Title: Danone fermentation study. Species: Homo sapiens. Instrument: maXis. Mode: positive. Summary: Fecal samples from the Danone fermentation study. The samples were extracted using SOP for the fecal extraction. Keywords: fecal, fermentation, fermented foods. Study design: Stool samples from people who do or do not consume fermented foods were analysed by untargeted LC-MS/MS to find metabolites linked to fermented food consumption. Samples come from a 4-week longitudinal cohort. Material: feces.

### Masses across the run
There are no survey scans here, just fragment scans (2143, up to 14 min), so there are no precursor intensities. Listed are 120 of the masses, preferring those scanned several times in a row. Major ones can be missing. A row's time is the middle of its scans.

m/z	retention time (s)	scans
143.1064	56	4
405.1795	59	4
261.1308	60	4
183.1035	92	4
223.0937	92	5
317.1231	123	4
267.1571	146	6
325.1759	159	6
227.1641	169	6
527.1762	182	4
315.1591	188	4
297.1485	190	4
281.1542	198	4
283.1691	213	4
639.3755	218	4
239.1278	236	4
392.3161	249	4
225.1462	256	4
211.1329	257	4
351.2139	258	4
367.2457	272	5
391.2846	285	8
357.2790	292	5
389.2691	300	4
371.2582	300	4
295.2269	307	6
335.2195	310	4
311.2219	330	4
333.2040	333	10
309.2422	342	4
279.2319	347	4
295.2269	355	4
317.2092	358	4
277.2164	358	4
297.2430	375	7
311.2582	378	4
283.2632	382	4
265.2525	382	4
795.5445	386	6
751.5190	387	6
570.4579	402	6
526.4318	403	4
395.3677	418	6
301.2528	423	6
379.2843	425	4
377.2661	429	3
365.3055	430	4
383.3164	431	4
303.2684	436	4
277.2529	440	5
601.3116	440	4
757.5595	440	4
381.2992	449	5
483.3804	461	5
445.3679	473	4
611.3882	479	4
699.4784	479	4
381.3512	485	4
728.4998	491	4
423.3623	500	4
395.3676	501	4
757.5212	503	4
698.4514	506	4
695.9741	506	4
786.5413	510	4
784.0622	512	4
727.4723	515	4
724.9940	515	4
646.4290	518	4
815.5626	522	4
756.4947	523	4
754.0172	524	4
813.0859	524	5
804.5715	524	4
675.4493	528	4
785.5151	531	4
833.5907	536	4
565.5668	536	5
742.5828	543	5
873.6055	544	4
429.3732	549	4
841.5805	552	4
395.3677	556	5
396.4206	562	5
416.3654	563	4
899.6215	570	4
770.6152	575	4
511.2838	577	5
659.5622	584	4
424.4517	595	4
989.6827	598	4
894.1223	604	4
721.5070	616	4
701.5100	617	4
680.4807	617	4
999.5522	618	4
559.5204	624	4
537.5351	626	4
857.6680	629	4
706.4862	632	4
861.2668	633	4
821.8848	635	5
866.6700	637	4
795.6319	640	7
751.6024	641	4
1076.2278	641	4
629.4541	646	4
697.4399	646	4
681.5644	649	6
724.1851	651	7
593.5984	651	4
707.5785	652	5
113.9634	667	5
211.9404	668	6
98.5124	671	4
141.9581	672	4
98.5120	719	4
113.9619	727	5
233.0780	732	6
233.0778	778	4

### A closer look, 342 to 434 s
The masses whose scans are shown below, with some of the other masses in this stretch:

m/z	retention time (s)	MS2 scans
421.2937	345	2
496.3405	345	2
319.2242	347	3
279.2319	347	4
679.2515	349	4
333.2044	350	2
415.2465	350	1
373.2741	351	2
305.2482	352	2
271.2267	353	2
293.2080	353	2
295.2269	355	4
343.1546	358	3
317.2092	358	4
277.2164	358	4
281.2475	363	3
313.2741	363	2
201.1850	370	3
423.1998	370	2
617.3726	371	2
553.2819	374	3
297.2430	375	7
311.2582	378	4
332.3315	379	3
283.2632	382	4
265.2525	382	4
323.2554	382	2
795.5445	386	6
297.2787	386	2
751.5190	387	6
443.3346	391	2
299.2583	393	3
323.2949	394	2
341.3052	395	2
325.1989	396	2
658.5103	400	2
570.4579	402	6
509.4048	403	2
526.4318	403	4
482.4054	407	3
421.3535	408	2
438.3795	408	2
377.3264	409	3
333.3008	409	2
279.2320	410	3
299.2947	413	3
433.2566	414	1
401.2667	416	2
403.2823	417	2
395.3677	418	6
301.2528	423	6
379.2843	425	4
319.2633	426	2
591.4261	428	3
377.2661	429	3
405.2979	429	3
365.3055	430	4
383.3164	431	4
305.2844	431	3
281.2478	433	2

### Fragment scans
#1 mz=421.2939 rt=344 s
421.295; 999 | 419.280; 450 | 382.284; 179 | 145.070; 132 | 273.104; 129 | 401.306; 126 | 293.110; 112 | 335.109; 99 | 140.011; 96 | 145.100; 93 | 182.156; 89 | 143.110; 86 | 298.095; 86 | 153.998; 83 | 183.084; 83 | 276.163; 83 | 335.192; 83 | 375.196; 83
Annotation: Best ion formula, uncertain: C25H41O5+. This scan alone may not settle the call.

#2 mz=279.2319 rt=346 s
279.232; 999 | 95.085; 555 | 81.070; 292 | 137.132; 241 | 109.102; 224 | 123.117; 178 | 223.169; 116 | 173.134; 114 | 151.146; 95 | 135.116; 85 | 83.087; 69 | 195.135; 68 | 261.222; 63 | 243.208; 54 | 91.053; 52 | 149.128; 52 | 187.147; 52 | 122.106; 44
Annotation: Mass differences fit H2O to 261.222, C4H8 to 223.169. Fragments: 137.132 C10H17+, 95.085 C7H11+, 81.070 C6H9+. The ion is C18H31O2+.

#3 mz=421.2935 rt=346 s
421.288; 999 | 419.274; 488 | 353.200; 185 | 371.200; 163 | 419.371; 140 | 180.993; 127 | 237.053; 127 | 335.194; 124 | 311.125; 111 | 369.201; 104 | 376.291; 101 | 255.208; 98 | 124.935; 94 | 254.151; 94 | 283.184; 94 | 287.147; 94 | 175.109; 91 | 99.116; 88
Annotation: By mass alone: 99.116 C7H15+. Formula: undetermined. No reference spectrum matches.

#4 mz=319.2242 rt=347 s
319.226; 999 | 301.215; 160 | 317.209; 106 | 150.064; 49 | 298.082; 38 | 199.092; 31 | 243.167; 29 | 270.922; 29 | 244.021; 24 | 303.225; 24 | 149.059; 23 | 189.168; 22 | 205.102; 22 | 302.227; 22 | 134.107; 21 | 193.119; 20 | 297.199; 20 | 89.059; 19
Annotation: A weak lead: FA 18:2;O, C18H32O3, [M+Na]+.

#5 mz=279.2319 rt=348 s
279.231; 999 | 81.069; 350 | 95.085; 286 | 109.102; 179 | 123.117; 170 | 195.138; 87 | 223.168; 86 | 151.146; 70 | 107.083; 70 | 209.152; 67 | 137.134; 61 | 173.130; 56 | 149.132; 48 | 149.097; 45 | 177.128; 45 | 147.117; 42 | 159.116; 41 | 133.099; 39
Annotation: Mass differences fit C4H8 to 223.168. Probably FA 18:3, C18H30O2, as [M+H]+.

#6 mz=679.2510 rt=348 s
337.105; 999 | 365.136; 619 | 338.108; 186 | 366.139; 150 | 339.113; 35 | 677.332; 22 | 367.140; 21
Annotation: C38H40NaO10+; most likely C19H20O5 as [2M+Na]+. No structure assigned. Likely class: Benzene and substituted derivatives. This ion alone may not settle the call.

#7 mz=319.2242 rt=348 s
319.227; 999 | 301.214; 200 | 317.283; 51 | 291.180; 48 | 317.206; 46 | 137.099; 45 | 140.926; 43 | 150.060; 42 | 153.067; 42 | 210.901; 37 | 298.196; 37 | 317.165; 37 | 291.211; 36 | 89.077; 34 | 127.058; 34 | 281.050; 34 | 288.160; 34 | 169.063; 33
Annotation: Mass differences fit H2O to 301.214. Formula: undetermined. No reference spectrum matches.

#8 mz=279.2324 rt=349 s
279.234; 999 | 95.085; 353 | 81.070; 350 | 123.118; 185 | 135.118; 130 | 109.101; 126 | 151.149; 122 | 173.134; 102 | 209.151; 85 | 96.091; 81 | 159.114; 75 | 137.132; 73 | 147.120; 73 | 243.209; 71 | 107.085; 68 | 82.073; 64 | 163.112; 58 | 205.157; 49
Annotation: By mass alone: 137.132 C10H17+, 109.101 C8H13+, 107.085 C8H11+, 95.085 C7H11+, 81.070 C6H9+. Formula: undetermined. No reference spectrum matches.

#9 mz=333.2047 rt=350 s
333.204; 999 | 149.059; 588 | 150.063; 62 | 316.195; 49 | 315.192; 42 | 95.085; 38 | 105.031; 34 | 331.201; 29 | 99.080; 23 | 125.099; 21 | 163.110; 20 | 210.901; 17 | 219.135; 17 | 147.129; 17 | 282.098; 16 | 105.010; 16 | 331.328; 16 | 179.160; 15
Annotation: Best ion formula, uncertain: C20H29O4+. This ion alone may not settle the call.

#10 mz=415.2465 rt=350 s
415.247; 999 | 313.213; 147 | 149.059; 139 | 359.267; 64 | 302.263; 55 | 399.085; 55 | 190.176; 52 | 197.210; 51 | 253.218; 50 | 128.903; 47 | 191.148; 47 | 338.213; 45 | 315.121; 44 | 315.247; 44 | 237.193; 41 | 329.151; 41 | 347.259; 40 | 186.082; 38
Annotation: Best ion formula, uncertain: C23H36NaO5+. This scan alone may not settle the call.

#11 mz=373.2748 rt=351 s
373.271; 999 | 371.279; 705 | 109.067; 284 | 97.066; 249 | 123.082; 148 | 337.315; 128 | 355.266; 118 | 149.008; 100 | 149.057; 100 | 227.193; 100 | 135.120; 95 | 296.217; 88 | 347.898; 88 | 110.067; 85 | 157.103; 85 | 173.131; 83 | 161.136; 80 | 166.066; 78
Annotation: Formula: undetermined. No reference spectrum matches.

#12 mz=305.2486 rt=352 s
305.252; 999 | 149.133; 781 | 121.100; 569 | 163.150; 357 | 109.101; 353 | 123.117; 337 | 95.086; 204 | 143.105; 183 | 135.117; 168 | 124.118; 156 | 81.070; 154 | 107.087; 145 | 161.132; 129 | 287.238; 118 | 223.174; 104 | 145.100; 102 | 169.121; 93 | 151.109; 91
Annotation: Mass differences fit H2O to 287.238. By mass alone: 135.117 C10H15+, 123.117 C9H15+, 109.101 C8H13+, 95.086 C7H11+, 81.070 C6H9+. Formula: undetermined. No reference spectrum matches.

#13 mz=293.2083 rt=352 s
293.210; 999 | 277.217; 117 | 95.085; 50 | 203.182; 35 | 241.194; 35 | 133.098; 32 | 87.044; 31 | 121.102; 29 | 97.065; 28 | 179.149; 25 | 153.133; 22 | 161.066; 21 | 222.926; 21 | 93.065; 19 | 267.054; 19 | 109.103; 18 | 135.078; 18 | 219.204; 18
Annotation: The ion is C16H30NaO3+. This ion alone may not settle the call.

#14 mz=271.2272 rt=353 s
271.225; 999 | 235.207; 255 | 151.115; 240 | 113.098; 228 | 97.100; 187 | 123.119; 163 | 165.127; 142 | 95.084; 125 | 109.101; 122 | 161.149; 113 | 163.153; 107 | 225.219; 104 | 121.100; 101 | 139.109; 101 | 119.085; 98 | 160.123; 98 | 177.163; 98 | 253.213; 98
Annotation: Mass differences fit 2 H2O to 235.207. By mass alone: 109.101 C8H13+. Formula: undetermined. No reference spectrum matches.

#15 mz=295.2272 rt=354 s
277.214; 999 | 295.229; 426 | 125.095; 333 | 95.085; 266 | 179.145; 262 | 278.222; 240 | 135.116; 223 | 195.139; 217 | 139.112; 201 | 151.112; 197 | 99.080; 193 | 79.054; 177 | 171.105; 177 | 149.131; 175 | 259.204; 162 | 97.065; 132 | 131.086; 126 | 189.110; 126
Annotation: The ion is C18H31O3+.

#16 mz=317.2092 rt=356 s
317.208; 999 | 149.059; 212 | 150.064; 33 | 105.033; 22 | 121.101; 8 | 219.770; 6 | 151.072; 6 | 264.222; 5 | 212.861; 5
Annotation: Best ion formula, uncertain: C18H30NaO3+. This scan alone may not settle the call.

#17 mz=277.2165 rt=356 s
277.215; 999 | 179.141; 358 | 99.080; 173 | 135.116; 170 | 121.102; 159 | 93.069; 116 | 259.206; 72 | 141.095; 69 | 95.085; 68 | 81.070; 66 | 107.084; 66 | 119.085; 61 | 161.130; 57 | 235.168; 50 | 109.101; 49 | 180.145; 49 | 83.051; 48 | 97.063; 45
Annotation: Mass differences fit H2O to 259.206. Peaks explained: 259.206 C18H27O+, 99.080 C6H11O+. The ion is C18H29O2+.

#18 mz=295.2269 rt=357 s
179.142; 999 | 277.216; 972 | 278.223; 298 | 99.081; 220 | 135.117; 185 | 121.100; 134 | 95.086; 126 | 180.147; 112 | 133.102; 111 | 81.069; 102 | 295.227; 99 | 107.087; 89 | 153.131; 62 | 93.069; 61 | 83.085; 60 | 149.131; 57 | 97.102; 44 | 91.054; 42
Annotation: Mass differences fit H2O to 277.216. The ion is C18H31O3+. This scan alone may not settle the call.

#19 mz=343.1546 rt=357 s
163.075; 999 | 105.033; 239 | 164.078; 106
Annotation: Likely Di(propylene glycol) dibenzoate, CC(COCC(C)OC(=O)c1ccccc1)OC(=O)c1ccccc1 or a close isomer (C20H22O5, [M+H]+). Likely class: Benzene and substituted derivatives.
Chance of each structure for C20H22O5 [M+H]+:
  Di(propylene glycol) dibenzoate, CC(COCC(C)OC(=O)c1ccccc1)OC(=O)c1ccccc1 0.34
  2-(2-benzoyloxypropoxy)propyl benzoate, CC(COC(=O)c1ccccc1)OCC(C)OC(=O)c1ccccc1 0.11
  3-(3-benzoyloxypropoxy)propyl benzoate, O=C(OCCCOCCCOC(=O)c1ccccc1)c1ccccc1 0.10
  2-(1-benzoyloxypropan-2-yloxy)propyl benzoate, CC(COC(=O)c1ccccc1)OC(C)COC(=O)c1ccccc1 0.09
  other 0.36

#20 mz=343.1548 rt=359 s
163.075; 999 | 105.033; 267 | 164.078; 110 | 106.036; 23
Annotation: Likely Di(propylene glycol) dibenzoate, CC(COCC(C)OC(=O)c1ccccc1)OC(=O)c1ccccc1 or a close isomer (C20H22O5, [M+H]+).
Chance of each structure for C20H22O5 [M+H]+:
  Di(propylene glycol) dibenzoate, CC(COCC(C)OC(=O)c1ccccc1)OC(=O)c1ccccc1 0.34
  2-(2-benzoyloxypropoxy)propyl benzoate, CC(COC(=O)c1ccccc1)OCC(C)OC(=O)c1ccccc1 0.11
  3-(3-benzoyloxypropoxy)propyl benzoate, O=C(OCCCOCCCOC(=O)c1ccccc1)c1ccccc1 0.10
  2-(1-benzoyloxypropan-2-yloxy)propyl benzoate, CC(COC(=O)c1ccccc1)OC(C)COC(=O)c1ccccc1 0.09
  other 0.36

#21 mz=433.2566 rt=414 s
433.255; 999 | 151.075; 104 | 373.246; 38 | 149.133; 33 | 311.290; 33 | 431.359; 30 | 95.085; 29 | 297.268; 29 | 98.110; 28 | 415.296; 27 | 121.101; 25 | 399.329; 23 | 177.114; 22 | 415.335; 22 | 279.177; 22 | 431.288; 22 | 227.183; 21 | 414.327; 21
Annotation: By mass alone: 121.101 C9H13+, 95.085 C7H11+. Formula: undetermined. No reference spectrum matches.

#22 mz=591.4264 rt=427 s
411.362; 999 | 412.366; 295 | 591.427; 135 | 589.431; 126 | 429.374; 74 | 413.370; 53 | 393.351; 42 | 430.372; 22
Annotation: C35H59O7+; most likely C35H58O7 as [M+H]+. No structure assigned.
Chance of each structure for C35H58O7 [M+H]+:
  CCC(CCC(C)C1CCC2C3C(=O)C=C4CC(OC5OC(CO)C(O)C(O)C5O)CCC4(C)C3CCC12C)C(C)C 0.47
  other 0.53

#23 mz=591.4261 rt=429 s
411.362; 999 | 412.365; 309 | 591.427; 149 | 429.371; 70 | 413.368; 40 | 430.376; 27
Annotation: C35H59O7+; most likely C35H58O7 as [M+H]+. No structure assigned.
Chance of each structure for C35H58O7 [M+H]+:
  CCC(CCC(C)C1CCC2C3C(=O)C=C4CC(OC5OC(CO)C(O)C(O)C5O)CCC4(C)C3CCC12C)C(C)C 0.47
  other 0.53

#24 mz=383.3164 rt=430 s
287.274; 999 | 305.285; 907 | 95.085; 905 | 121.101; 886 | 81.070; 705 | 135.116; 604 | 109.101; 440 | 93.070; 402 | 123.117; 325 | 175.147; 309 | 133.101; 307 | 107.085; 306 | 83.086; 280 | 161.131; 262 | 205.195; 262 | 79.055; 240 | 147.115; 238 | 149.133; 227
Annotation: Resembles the [M+H]+ spectrum of Avocadene 2-acetate (C=CCCCCCCCCCCCC(O)CC(CO)OC(C)=O, m/z 329.2686); the precursor differs by +C4H6. Likely C23H42O4, observed as [M+H]+. Treat the relationship as a lead only.

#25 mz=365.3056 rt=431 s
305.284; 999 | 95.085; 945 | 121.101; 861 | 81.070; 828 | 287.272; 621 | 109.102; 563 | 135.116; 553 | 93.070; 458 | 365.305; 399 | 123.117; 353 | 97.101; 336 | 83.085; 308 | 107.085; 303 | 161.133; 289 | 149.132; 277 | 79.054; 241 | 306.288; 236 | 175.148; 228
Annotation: Appears at about the same time as scan 24, and the two masses fit one molecule, C23H42O4, as [M+H]+ there and [M+H-H2O]+ here. So this ion is probably C23H41O3+.

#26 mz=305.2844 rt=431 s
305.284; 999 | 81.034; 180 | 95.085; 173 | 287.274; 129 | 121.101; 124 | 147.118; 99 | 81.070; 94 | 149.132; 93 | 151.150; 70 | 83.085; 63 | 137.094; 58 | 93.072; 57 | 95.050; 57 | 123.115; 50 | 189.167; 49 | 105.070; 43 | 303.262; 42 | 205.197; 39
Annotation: The ion is C21H37O+.
Chance of each structure for C21H36O [M+H]+:
  CCC1CCC2C3CCC4CC(O)CCC4(C)C3CCC12C 0.14
  CCC12CCC(C)CC1CCC1C3CCC(O)C3(C)CCC12 0.11
  CC1(C)CCCC2(C)C3CCC4(C)C(O)CCC4C3CCC12 0.04
  other 0.71

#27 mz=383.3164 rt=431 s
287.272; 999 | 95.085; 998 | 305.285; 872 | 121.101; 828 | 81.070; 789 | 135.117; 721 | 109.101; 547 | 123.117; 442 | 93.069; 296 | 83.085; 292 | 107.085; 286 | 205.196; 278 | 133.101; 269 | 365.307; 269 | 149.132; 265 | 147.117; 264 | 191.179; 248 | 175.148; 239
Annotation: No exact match. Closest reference: Avocadene 2-acetate, C=CCCCCCCCCCCCC(O)CC(CO)OC(C)=O ([M+H]+ 329.2686), shifted by +54.0470 (+C4H6). That gives C23H42O4 ([M+H]+). The scaffold is a hypothesis.

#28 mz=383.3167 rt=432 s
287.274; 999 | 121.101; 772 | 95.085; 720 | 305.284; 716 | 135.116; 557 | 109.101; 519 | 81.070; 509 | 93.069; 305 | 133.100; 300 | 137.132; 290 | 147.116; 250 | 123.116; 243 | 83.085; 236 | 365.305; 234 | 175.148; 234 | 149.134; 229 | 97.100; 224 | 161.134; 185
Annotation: C23H43O4+; most likely C23H42O4 as [M+H]+. No structure assigned. Likely class: Fatty Acyls.
Chance of each structure for C23H42O4 [M+H]+:
  2,4-dihydroxyhenicosa-12,15-dienyl acetate, CCCCCC=CCC=CCCCCCCCC(O)CC(O)COC(C)=O 0.37
  other 0.63

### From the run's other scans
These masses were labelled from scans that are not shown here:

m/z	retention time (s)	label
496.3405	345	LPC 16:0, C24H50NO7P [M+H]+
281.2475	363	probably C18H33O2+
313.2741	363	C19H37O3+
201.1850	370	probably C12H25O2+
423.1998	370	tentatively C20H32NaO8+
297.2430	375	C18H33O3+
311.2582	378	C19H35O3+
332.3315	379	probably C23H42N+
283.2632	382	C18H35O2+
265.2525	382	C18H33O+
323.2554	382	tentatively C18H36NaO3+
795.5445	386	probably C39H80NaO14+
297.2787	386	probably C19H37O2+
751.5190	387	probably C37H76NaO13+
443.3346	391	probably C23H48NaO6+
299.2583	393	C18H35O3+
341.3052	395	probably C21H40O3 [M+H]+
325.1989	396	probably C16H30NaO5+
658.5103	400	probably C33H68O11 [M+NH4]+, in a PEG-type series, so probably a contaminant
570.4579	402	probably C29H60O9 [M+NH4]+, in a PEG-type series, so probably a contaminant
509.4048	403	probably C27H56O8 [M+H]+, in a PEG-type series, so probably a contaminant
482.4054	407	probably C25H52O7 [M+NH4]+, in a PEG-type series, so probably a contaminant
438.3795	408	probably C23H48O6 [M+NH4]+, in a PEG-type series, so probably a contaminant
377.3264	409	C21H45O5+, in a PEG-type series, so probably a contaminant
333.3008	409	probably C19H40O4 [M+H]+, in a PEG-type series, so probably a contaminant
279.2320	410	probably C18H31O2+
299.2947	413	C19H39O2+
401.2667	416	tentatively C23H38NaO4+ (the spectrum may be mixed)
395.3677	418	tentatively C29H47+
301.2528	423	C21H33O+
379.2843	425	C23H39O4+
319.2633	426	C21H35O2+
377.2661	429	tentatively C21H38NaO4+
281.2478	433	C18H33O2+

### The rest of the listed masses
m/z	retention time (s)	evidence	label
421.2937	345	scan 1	tentatively C25H41O5+
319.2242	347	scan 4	tentatively FA 18:2;O, C18H32O3 [M+Na]+
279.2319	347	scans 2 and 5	likely FA 18:3, C18H30O2 [M+H]+
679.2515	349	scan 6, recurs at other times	probably C19H20O5 [2M+Na]+ (perhaps background, or a peak's tail)
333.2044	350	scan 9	tentatively C20H29O4+
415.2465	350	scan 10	tentatively C23H36NaO5+
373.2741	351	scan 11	unlabelled
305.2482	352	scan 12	unlabelled
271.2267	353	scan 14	unlabelled
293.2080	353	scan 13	probably C16H30NaO3+
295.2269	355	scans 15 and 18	probably C18H31O3+
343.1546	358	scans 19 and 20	likely Di(propylene glycol) dibenzoate or an isomer, C20H22O5 [M+H]+, usually a lab contaminant
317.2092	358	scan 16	tentatively C18H30NaO3+
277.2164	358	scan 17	probably C18H29O2+
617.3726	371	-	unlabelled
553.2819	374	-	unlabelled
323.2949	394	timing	probably [M+H-H2O]+ of the molecule that gives 341.3052 (C21H40O3)
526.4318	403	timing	probably [M+NH4]+ of the molecule that gives 509.4048 (C27H56O8), in a PEG-type series, so probably a contaminant
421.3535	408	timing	probably [M+H]+ of the molecule that gives 438.3795 (C23H48O6), in a PEG-type series, so probably a contaminant
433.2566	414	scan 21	unlabelled
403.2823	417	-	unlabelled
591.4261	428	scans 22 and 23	probably C35H58O7 [M+H]+
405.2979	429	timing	probably [M+Na]+ of the molecule that gives 383.3164 (C23H42O4)
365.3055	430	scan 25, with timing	probably [M+H-H2O]+ of the molecule that gives 383.3164 (C23H42O4)
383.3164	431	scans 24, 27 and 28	probably C23H42O4 [M+H]+
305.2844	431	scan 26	C21H37O+

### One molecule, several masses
- At 395 s, 2 masses probably come from one molecule, C21H40O3: 341.3052 [M+H]+ and 323.2949 [M+H-H2O]+.
- At 403 s, 2 masses probably come from one molecule, C27H56O8, in a PEG-type series, so probably a contaminant: 509.4048 [M+H]+ and 526.4318 [M+NH4]+.
- At 408 s, 2 masses probably come from one molecule, C23H48O6, in a PEG-type series, so probably a contaminant: 438.3795 [M+NH4]+ and 421.3535 [M+H]+.
- At 431 s, 3 masses probably come from one molecule, C23H42O4: 383.3164 [M+H]+, 405.2979 [M+Na]+ and 365.3055 [M+H-H2O]+.